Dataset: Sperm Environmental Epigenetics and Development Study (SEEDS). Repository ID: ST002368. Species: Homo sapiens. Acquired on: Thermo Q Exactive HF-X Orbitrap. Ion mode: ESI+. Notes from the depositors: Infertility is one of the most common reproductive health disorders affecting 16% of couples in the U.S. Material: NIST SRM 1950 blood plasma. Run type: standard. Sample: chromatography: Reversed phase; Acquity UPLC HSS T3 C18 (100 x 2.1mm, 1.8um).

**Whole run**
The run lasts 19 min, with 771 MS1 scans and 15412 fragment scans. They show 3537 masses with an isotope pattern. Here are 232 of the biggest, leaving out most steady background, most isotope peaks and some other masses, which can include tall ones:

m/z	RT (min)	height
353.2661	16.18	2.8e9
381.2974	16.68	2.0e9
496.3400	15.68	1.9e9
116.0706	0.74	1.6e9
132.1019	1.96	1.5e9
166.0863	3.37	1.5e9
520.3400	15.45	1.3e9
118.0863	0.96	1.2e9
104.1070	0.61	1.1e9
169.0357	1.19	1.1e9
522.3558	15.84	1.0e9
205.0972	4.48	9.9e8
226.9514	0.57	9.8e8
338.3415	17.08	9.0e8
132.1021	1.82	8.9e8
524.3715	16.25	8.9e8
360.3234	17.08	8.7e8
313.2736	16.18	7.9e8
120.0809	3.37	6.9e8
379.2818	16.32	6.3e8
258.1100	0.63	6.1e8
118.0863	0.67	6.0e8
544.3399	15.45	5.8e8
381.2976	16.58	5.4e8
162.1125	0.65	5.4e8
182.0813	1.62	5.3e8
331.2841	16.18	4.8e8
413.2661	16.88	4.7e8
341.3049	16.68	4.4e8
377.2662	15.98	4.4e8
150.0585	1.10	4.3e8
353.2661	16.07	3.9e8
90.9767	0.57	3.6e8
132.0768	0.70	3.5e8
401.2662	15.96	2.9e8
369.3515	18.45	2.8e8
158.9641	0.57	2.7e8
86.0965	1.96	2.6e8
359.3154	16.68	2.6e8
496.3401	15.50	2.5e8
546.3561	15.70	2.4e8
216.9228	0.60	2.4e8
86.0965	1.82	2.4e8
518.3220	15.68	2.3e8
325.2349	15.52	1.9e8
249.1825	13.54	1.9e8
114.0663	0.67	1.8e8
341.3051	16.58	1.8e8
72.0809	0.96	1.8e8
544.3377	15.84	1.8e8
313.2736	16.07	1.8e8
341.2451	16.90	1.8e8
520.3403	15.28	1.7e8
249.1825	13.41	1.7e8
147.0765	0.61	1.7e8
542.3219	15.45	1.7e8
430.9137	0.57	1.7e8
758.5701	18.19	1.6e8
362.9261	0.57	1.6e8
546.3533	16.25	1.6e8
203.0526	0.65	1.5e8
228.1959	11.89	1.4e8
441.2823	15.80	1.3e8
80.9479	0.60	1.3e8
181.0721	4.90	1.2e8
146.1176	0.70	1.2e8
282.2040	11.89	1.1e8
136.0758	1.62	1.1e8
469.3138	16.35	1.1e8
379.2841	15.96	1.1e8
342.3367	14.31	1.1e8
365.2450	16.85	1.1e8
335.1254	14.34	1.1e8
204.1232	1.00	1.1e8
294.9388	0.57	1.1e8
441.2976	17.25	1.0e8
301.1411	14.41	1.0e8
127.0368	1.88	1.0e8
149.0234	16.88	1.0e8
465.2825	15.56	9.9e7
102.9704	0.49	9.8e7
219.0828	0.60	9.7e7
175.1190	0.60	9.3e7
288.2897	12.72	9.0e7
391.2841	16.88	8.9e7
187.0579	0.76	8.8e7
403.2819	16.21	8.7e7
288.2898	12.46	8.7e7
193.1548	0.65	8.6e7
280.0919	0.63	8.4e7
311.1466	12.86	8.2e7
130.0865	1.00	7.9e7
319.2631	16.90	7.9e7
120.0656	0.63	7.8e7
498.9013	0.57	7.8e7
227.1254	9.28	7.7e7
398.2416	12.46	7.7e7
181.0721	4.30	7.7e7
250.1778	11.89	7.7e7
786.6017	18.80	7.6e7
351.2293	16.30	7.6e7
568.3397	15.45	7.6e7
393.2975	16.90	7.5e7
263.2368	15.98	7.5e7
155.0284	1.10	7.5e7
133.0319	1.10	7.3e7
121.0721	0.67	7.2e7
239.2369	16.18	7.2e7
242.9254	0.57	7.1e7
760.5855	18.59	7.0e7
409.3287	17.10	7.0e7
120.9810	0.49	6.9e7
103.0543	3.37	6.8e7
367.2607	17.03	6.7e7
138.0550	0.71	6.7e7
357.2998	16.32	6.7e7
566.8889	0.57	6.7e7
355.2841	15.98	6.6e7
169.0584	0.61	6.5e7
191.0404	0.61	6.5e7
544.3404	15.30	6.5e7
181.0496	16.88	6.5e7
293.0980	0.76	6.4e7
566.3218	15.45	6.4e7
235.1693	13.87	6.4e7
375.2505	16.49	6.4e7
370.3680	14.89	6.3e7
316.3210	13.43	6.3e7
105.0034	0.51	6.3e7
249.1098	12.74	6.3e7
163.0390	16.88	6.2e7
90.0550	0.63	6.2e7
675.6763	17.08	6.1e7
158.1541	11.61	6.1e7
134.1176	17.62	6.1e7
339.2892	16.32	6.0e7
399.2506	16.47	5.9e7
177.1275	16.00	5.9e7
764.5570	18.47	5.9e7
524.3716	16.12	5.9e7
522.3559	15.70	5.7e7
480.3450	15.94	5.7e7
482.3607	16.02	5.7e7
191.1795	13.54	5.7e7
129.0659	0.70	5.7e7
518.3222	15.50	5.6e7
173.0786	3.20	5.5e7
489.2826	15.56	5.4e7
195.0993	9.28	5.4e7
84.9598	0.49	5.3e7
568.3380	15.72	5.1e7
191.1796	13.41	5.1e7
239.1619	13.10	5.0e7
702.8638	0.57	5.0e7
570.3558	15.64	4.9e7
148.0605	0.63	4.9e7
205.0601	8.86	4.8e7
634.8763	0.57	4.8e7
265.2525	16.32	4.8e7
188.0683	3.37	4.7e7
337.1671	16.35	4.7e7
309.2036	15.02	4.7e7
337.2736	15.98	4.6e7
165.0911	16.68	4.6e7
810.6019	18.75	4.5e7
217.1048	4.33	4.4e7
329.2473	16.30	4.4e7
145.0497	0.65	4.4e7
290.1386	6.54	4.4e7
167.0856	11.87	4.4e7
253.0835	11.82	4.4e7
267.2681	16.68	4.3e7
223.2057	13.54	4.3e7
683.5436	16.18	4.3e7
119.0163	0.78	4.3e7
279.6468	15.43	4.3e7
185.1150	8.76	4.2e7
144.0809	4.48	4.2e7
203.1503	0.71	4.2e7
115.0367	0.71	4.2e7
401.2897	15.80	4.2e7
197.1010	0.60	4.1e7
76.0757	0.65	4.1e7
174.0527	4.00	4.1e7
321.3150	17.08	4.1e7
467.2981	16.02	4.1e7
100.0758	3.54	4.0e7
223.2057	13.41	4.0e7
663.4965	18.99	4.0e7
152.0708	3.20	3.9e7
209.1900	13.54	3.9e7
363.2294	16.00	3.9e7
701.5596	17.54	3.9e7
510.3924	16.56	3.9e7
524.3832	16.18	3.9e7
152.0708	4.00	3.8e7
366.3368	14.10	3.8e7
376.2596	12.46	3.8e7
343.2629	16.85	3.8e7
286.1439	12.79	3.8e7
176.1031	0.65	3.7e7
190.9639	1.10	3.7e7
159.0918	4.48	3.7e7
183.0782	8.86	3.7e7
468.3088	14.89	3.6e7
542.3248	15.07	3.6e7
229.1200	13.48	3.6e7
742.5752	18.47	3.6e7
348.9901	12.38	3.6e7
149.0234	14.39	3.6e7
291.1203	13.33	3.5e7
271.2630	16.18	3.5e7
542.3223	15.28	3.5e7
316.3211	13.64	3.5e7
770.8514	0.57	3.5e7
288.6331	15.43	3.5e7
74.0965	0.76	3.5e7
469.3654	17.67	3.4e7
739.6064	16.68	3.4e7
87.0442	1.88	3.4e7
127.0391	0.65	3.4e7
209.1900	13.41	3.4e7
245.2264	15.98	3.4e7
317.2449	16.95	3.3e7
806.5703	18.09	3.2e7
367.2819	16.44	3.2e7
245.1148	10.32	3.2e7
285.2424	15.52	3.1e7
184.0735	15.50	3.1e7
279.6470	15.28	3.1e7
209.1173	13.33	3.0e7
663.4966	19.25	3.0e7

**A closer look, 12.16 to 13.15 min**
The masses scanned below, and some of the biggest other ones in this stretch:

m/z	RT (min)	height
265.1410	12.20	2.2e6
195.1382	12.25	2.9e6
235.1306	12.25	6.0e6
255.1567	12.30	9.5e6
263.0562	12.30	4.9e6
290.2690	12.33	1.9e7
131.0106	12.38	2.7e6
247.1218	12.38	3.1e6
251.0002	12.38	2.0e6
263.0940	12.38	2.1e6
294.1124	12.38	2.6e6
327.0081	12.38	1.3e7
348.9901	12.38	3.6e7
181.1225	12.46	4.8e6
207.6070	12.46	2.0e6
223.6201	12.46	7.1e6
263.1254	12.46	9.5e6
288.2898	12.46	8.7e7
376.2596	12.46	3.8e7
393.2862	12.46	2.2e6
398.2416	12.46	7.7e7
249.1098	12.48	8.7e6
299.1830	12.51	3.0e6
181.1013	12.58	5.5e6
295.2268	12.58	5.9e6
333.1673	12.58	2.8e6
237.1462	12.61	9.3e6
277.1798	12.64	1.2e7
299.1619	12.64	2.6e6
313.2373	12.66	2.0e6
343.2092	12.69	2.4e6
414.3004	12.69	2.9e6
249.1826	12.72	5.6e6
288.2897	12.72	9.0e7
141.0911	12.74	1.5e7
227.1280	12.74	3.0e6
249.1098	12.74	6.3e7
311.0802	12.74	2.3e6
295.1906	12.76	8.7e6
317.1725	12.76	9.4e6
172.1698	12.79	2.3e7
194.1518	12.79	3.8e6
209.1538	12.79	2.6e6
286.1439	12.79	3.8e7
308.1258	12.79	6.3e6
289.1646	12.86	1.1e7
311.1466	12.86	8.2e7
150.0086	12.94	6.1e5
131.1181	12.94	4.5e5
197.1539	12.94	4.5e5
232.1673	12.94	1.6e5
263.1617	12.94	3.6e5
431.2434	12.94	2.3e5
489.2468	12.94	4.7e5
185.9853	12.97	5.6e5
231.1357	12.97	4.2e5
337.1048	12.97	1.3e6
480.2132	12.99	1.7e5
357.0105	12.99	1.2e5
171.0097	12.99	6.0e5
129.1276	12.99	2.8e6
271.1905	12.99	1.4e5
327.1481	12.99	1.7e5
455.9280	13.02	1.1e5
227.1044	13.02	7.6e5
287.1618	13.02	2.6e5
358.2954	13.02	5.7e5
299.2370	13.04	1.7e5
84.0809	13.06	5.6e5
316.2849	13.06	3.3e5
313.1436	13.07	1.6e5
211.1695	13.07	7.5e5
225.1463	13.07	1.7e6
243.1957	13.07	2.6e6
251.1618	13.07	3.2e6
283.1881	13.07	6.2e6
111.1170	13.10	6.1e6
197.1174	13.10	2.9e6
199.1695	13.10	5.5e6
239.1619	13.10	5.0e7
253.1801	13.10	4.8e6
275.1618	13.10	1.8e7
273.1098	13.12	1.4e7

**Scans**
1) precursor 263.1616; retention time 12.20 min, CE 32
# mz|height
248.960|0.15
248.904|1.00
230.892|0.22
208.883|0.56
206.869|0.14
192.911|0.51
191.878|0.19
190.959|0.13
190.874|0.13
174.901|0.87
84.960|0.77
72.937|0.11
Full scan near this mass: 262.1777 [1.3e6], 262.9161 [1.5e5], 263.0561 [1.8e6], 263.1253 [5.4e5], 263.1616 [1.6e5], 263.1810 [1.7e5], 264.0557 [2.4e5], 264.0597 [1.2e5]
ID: Reads as inorganic or metal-containing ion. Confidence 0.80. The spectrum may be mixed.

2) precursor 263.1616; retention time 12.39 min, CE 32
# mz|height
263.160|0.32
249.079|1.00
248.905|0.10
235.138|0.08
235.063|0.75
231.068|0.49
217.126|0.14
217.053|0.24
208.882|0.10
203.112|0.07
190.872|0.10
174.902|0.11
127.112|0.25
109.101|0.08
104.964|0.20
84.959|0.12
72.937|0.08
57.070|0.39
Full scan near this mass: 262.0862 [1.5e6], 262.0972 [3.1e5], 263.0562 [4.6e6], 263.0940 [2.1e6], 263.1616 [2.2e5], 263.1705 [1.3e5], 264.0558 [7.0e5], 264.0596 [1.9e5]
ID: Reads as inorganic or metal-containing ion. A better scan would help confirm this. Confidence 0.78. The spectrum may be mixed.

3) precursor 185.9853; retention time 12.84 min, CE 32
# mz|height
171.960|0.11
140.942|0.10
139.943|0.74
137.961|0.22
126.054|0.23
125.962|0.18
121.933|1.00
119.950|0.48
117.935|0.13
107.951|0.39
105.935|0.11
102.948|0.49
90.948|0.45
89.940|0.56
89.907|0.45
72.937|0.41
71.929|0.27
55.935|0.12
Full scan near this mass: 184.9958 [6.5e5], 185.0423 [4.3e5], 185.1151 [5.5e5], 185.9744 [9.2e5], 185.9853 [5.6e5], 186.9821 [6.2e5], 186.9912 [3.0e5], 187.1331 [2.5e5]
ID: Reads as inorganic or metal-containing ion. Confidence 0.80. The spectrum may be mixed.

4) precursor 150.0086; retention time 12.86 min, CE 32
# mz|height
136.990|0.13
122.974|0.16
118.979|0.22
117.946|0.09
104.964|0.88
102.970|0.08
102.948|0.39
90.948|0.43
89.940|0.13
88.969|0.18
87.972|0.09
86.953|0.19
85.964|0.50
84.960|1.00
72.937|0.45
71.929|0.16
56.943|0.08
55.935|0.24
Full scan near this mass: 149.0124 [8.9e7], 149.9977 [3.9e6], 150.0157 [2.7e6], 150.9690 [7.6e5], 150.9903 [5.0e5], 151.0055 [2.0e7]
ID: Reads as inorganic or metal-containing ion. Confidence 0.80. The spectrum may be mixed.

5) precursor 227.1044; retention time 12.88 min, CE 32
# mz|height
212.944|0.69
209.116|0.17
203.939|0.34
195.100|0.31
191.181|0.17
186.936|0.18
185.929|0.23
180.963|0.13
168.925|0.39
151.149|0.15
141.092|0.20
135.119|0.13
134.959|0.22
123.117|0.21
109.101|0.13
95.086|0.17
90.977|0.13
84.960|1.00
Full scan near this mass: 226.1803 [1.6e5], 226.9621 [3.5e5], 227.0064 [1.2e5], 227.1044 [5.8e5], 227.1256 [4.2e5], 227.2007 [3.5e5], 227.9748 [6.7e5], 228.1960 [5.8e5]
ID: Fragments with one fitting formula: 123.117 C9H15+, 109.101 C8H13+, 95.086 C7H11+. Formula: undetermined. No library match. The spectrum may be mixed.

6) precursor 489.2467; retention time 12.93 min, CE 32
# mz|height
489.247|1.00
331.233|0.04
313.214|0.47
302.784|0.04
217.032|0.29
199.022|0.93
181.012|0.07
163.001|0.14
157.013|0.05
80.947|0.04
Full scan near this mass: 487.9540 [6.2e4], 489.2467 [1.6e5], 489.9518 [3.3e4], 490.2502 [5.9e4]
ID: [M+Na]+ of C25H38O8; probably Androsterone glucuronide, CC12CCC3C(CCC4CC(OC5OC(C(=O)O)C(O)C(O)C5O)CCC43C)C1CCC2=O or a near isomer. Confidence 0.89. Class: Steroids and steroid derivatives.
Peak formulas, by exact mass: m/z 157.013 C6H5O5+; m/z 199.022 C6H8NaO6+; m/z 217.032 C6H10NaO7+; m/z 313.214 C19H30NaO2+; m/z 489.247 precursor

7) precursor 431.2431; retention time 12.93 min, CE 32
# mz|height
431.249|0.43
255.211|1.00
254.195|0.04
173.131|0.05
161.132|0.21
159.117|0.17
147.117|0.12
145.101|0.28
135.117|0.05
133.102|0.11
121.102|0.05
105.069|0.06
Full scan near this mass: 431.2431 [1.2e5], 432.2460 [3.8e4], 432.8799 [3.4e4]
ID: Ion formula C25H35O6+; adduct and structure open. Confidence 0.98.
Peak formulas, by exact mass: m/z 105.069 C8H9+; m/z 121.102 C9H13+; m/z 133.102 C10H13+; m/z 135.117 C10H15+; m/z 145.101 C11H13+; m/z 147.117 C11H15+; m/z 159.117 C12H15+; m/z 161.132 C12H17+; m/z 255.211 C19H27+

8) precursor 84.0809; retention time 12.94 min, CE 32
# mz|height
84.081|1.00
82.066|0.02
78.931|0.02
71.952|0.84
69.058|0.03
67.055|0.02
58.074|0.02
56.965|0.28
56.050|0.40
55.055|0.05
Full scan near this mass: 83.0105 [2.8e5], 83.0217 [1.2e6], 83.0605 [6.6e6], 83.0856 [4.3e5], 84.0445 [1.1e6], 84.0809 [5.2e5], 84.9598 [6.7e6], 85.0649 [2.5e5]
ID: Ion formula C5H10N+; adduct and structure open. The spectrum may be mixed.

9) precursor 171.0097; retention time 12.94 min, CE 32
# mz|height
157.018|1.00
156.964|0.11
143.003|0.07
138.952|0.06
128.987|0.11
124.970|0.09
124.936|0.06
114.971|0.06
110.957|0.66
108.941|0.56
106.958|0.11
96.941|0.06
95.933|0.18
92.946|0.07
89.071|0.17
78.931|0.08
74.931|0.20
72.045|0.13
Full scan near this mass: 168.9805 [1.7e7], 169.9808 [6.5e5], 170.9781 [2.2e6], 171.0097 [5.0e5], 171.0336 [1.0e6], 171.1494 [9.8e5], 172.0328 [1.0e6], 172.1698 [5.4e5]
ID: Reads as inorganic or metal-containing ion. Confidence 0.80. The spectrum may be mixed.

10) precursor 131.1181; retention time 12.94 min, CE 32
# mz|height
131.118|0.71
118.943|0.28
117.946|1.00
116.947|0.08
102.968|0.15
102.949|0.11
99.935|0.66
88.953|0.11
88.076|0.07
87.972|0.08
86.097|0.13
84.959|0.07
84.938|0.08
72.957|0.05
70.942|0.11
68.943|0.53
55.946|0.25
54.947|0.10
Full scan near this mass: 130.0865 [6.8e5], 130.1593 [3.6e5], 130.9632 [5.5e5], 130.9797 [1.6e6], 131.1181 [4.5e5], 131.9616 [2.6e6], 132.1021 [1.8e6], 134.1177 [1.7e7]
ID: Reads as inorganic or metal-containing ion. Confidence 0.80. The spectrum may be mixed.

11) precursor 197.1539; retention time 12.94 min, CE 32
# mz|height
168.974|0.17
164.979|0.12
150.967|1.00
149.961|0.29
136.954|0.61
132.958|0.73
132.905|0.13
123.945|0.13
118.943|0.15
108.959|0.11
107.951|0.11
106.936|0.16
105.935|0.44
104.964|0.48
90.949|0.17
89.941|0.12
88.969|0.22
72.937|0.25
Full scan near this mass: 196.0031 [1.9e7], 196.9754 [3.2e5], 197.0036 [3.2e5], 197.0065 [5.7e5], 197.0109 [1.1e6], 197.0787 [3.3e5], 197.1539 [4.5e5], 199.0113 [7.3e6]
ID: Reads as inorganic or metal-containing ion. Confidence 0.80. The spectrum may be mixed.

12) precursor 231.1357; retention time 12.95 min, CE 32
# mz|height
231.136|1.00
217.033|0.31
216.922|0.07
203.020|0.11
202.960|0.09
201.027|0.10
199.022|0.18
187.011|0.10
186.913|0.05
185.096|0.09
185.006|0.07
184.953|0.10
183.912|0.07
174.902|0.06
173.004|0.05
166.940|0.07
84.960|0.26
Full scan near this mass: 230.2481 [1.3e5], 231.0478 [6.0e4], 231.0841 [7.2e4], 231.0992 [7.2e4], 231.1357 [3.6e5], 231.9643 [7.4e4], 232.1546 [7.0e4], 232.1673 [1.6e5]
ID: Best ion formula, uncertain: C13H20NaO2+. Another ion of the same compound would help confirm this.

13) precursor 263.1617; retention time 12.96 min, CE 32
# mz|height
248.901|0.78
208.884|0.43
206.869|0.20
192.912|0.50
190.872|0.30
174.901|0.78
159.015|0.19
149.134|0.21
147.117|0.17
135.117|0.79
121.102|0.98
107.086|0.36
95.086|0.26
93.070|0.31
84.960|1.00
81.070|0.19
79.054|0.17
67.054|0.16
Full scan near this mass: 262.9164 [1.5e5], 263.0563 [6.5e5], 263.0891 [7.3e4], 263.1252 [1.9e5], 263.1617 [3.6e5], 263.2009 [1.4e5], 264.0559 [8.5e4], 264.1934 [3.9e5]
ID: Reads as inorganic or metal-containing ion. A better scan would help confirm this. Confidence 0.78. The spectrum may be mixed.

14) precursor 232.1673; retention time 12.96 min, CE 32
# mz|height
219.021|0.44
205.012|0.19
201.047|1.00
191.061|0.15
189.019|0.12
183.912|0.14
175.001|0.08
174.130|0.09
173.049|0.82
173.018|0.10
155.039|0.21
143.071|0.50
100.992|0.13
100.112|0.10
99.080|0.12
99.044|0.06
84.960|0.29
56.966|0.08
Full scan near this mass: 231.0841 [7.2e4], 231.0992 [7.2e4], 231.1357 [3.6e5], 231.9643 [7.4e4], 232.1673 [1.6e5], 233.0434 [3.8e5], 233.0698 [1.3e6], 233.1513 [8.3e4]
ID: Fragments with one fitting formula: 143.071 C7H11O3+, 100.112 C6H14N+, 99.080 C6H11O+, 99.044 C5H7O2+. Formula: undetermined. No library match. The spectrum may be mixed.

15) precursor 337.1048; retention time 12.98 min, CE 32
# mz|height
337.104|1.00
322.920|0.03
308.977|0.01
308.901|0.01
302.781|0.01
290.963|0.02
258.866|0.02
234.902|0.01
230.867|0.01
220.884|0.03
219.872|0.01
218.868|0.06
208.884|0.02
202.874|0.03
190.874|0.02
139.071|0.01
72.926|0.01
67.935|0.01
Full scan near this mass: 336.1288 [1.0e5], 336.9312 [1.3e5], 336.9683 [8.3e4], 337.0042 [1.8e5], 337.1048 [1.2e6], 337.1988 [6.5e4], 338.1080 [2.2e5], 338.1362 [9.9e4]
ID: Ion formula C18H18NaO5+; adduct and structure open. Another ion of the same compound would help confirm this.

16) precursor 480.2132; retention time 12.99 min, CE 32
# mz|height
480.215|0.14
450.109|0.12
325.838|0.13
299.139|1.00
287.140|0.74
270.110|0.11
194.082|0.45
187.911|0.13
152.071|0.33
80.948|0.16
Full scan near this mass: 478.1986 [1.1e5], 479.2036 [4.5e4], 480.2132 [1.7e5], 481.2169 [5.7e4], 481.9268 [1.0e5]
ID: Ion C26H30N3O6+, likely [M+H]+ of C26H29N3O6; structure open. Confidence 0.92. Class: Tetrapyrroles and derivatives.
Peak formulas, by exact mass: m/z 152.071 C8H10NO2+; m/z 194.082 C10H12NO3+; m/z 270.110 C13H18O6+•; m/z 287.140 C16H19N2O3+; m/z 299.139 C17H19N2O3+; m/z 480.215 precursor
Ranked candidates for C26H29N3O6 [M+H]+: 22% C=CC1=C(C)C(=Cc2[nH]c(Cc3[nH]c(C=O)c(C)c3CCC(=O)O)c(CCC(=O)O)c2C)NC1=O; 18% C=CC1=C(C)C(=O)NC1=Cc1[nH]c(Cc2[nH]c(C=O)c(C)c2CCC(=O)O)c(CCC(=O)O)c1C; 60% none of these

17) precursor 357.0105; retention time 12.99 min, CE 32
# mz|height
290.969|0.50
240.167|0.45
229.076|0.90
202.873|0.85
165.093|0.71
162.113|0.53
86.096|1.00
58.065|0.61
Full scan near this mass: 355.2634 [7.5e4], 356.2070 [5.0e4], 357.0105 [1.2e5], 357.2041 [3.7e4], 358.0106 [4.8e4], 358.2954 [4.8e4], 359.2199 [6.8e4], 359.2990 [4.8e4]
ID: Reads as inorganic or metal-containing ion. A better scan would help confirm this. Confidence 0.78.

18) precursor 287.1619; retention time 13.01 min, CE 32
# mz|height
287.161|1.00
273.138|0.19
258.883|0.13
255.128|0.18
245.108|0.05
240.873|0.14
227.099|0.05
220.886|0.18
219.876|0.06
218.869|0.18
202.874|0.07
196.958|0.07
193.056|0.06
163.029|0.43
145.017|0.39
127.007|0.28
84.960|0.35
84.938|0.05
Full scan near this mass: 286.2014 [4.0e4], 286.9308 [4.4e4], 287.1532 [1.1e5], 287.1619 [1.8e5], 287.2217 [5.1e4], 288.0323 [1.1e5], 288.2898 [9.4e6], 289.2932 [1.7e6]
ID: Best ion formula, uncertain: C16H24NaO3+. Another ion of the same compound would help confirm this. Much of the strong signal is not assigned to this ion. The spectrum may be mixed.

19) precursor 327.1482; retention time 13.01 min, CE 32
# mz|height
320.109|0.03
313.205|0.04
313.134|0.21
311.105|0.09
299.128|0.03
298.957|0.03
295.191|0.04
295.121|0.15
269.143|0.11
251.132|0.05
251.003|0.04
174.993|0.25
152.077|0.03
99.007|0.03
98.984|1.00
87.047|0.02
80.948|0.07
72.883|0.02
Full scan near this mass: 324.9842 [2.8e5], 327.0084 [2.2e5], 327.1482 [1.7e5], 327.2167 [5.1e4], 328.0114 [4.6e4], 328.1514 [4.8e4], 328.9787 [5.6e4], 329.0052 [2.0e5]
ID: Tentative formulas, best first: C13H29O5P2+, score 0.25. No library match. The spectrum may be mixed.

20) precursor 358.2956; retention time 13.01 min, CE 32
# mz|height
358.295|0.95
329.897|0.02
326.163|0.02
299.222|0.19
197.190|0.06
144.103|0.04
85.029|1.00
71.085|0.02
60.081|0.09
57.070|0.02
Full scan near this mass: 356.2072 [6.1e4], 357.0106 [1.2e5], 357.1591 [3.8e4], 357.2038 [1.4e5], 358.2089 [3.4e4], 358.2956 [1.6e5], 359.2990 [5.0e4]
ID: Fragments are those of a acylcarnitine. Mass fits CAR 13:0, C20H39NO4, as [M+H]+.
Peak formulas, by exact mass: m/z 60.081 C3H10N+; m/z 85.029 C4H5O2+; m/z 144.103 C7H14NO2+; m/z 197.190 C13H25O+; m/z 299.222 C17H31O4+ loss of C3H9N; m/z 358.295 precursor

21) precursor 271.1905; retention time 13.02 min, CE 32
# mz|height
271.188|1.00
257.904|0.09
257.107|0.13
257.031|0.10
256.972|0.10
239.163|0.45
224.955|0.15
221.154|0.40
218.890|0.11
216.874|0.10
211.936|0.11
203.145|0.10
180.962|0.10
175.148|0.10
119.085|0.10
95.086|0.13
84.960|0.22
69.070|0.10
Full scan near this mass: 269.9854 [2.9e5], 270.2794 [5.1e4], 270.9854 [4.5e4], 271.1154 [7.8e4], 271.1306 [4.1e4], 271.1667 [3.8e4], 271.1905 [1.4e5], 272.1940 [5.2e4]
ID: Fragments with one fitting formula: 69.070 C5H9+. Formula: undetermined. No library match. The spectrum may be mixed.

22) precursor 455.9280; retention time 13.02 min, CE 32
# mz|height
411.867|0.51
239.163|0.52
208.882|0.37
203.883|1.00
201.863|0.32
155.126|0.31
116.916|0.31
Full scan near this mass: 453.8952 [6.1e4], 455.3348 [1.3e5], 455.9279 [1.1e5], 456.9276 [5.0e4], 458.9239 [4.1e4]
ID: Reads as inorganic or metal-containing ion. Confidence 0.65. The spectrum may be mixed.

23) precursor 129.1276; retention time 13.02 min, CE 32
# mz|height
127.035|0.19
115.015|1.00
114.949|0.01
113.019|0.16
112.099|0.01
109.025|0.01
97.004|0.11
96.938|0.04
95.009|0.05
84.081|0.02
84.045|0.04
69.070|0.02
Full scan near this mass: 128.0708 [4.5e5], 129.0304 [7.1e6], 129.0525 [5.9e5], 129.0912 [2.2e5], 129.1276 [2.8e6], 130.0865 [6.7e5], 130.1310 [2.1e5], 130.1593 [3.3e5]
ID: Ion C8H17O+, likely [M+H]+ of C8H16O; structure open. Much of the strong signal is not assigned to this ion. The spectrum may be mixed.

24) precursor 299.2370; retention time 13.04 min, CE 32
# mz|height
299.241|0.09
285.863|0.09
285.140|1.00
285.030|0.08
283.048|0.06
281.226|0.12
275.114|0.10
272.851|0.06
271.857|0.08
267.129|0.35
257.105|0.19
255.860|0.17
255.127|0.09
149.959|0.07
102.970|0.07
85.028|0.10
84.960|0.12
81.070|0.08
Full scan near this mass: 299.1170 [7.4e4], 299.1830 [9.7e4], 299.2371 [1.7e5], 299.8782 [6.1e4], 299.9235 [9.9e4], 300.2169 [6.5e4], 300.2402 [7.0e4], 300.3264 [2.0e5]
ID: Best ion formula, uncertain: C21H31O+. This spectrum alone may not be enough to confirm it. Much of the strong signal is not assigned to this ion. The spectrum may be mixed.

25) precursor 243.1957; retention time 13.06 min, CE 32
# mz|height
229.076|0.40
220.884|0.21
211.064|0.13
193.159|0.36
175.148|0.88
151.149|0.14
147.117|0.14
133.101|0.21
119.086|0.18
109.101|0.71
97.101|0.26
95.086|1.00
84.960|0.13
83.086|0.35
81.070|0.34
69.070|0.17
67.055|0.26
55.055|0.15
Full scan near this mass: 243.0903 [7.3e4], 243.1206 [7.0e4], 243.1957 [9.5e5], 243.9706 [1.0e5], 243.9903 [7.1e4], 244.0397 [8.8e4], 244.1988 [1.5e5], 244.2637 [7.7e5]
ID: Ion formula C14H27O3+; adduct and structure open. Confidence 0.99.
Peak formulas, by exact mass: m/z 55.055 C4H7+; m/z 67.055 C5H7+; m/z 69.070 C5H9+; m/z 81.070 C6H9+; m/z 83.086 C6H11+; m/z 95.086 C7H11+; m/z 97.101 C7H13+; m/z 109.101 C8H13+; m/z 119.086 C9H11+; m/z 133.101 C10H13+; m/z 147.117 C11H15+; m/z 151.149 C11H19+ loss of C3H8O3; m/z 175.148 C13H19+; m/z 193.159 C13H21O+

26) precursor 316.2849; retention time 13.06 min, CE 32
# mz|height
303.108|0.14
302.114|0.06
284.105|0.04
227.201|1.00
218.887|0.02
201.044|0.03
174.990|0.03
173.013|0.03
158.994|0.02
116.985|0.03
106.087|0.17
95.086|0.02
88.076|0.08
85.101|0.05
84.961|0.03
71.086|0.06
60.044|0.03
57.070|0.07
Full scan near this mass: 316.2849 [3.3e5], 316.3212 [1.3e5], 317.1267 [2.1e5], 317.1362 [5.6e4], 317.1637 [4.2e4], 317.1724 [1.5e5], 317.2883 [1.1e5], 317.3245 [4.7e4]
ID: Ion formula C18H38NO3+; adduct and structure open. Confidence 0.91. Class: Fatty Acyls.
Peak formulas, by exact mass: m/z 57.070 C4H9+; m/z 71.086 C5H11+; m/z 85.101 C6H13+; m/z 88.076 C4H10NO+; m/z 106.087 C4H12NO2+; m/z 227.201 C14H27O2+ loss of C4H11NO

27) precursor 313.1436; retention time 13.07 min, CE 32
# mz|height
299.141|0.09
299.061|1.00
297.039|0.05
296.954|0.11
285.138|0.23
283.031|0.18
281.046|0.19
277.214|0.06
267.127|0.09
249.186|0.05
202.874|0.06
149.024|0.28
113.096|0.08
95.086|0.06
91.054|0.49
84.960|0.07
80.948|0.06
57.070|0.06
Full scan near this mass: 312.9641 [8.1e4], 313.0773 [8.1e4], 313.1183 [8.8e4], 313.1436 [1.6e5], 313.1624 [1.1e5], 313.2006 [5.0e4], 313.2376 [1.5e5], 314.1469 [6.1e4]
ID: Reads as siloxane background ion. Confidence 0.95. The spectrum may be mixed.

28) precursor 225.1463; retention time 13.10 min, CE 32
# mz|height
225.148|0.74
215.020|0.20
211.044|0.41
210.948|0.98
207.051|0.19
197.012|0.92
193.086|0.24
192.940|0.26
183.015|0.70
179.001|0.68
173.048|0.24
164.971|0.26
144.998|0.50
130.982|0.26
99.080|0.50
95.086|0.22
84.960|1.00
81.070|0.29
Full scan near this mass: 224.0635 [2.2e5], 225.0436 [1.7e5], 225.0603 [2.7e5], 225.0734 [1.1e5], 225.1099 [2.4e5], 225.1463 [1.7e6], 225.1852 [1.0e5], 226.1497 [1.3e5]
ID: Fragments with one fitting formula: 99.080 C6H11O+. Formula: undetermined. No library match.

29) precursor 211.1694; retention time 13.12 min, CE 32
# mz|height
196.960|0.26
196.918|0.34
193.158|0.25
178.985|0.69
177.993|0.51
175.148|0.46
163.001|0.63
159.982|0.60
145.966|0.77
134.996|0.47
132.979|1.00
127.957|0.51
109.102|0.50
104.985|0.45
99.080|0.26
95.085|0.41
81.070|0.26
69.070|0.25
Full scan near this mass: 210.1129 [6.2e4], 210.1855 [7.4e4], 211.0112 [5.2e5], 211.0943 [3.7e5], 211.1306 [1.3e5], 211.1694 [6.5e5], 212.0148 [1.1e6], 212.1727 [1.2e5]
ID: Ion formula C13H23O2+; adduct and structure open. Much of the strong signal is not assigned to this ion. The spectrum may be mixed.

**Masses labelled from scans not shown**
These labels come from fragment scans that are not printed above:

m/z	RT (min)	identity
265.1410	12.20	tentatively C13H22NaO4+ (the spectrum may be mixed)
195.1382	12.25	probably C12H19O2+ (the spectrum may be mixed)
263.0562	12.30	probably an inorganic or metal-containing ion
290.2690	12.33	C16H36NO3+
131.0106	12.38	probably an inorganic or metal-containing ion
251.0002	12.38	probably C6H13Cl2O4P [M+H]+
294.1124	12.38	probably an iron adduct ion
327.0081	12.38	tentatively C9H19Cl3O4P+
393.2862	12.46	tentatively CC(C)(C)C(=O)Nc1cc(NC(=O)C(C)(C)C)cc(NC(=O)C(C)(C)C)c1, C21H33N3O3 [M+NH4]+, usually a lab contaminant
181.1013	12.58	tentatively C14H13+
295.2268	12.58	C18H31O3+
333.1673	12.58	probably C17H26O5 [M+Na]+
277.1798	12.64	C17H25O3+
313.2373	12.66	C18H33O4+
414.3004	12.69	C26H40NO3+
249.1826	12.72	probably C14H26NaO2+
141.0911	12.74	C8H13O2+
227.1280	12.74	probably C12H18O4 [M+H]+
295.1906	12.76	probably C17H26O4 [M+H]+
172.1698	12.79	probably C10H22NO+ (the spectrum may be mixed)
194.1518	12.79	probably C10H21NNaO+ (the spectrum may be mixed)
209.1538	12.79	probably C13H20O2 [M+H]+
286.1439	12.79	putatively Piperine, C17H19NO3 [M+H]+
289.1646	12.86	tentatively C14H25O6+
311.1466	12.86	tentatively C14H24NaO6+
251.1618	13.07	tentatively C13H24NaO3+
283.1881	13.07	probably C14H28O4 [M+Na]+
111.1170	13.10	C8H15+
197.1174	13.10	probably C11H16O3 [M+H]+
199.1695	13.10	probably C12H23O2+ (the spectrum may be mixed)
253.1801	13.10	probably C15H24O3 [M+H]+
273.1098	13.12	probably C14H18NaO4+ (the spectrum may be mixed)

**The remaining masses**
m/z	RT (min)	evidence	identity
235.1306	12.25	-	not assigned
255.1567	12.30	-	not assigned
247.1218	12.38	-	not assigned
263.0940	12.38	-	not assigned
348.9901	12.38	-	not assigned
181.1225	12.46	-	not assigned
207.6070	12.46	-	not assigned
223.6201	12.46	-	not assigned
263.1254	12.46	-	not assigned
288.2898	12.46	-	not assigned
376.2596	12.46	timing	probably [M+H]+ of the molecule that gives 393.2862 (C21H33N3O3), usually a lab contaminant
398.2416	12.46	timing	probably [M+Na]+ of the molecule that gives 393.2862 (C21H33N3O3), usually a lab contaminant
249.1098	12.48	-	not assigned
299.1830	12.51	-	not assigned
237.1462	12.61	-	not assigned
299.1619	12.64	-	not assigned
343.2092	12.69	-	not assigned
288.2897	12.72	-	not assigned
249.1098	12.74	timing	probably [M+Na]+ of the molecule that gives 227.1280 (C12H18O4)
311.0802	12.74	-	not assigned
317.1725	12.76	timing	probably [M+Na]+ of the molecule that gives 295.1906 (C17H26O4)
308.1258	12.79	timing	probably [M+Na]+ of the molecule that gives 286.1439 (putatively Piperine)
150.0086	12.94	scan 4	probably an inorganic or metal-containing ion
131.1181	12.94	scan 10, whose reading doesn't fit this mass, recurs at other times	not assigned (perhaps background, or a peak's tail)
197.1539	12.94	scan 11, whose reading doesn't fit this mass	not assigned
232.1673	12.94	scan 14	not assigned
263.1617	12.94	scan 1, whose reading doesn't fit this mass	not assigned
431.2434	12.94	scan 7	C25H35O6+
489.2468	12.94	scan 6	likely Androsterone glucuronide or an isomer, C25H38O8 [M+Na]+
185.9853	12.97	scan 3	probably an inorganic or metal-containing ion
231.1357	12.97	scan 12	tentatively C13H20NaO2+
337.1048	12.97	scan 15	probably C18H18NaO5+
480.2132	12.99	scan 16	probably C26H29N3O6 [M+H]+
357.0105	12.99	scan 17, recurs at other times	probably an inorganic or metal-containing ion (perhaps background, or a peak's tail)
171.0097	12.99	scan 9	probably an inorganic or metal-containing ion
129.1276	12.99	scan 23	probably C8H16O [M+H]+ (the spectrum may be mixed)
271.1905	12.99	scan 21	not assigned
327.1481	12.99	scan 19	not assigned
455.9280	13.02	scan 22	probably an inorganic or metal-containing ion
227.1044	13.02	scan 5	not assigned
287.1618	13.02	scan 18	tentatively C16H24NaO3+ (the spectrum may be mixed)
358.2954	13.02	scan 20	CAR 13:0, C20H39NO4 [M+H]+
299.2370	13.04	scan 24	tentatively C21H31O+ (the spectrum may be mixed)
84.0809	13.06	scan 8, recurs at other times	probably C5H10N+ (the spectrum may be mixed) (perhaps background, or a peak's tail)
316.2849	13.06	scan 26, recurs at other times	C18H38NO3+ (perhaps background, or a peak's tail)
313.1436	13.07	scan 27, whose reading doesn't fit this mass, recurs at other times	not assigned (perhaps background, or a peak's tail)
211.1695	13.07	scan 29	probably C13H23O2+ (the spectrum may be mixed)
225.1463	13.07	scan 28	not assigned
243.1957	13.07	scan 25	C14H27O3+
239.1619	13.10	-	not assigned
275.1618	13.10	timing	probably [M+Na]+ of the molecule that gives 253.1801 (C15H24O3)

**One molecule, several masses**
- At 12.46 min, 3 masses probably come from one molecule, tentatively CC(C)(C)C(=O)Nc1cc(NC(=O)C(C)(C)C)cc(NC(=O)C(C)(C)C)c1 (C21H33N3O3), usually a lab contaminant: 393.2862 [M+NH4]+, 376.2596 [M+H]+ and 398.2416 [M+Na]+.
- At 12.74 min, 2 masses probably come from one molecule, C12H18O4: 227.1280 [M+H]+ and 249.1098 [M+Na]+.
- At 12.76 min, 2 masses probably come from one molecule, C17H26O4: 295.1906 [M+H]+ and 317.1725 [M+Na]+.
- At 12.79 min, 2 masses probably come from one molecule, putatively Piperine (C17H19NO3): 286.1439 [M+H]+ and 308.1258 [M+Na]+.
- At 13.10 min, 2 masses probably come from one molecule, C15H24O3: 253.1801 [M+H]+ and 275.1618 [M+Na]+.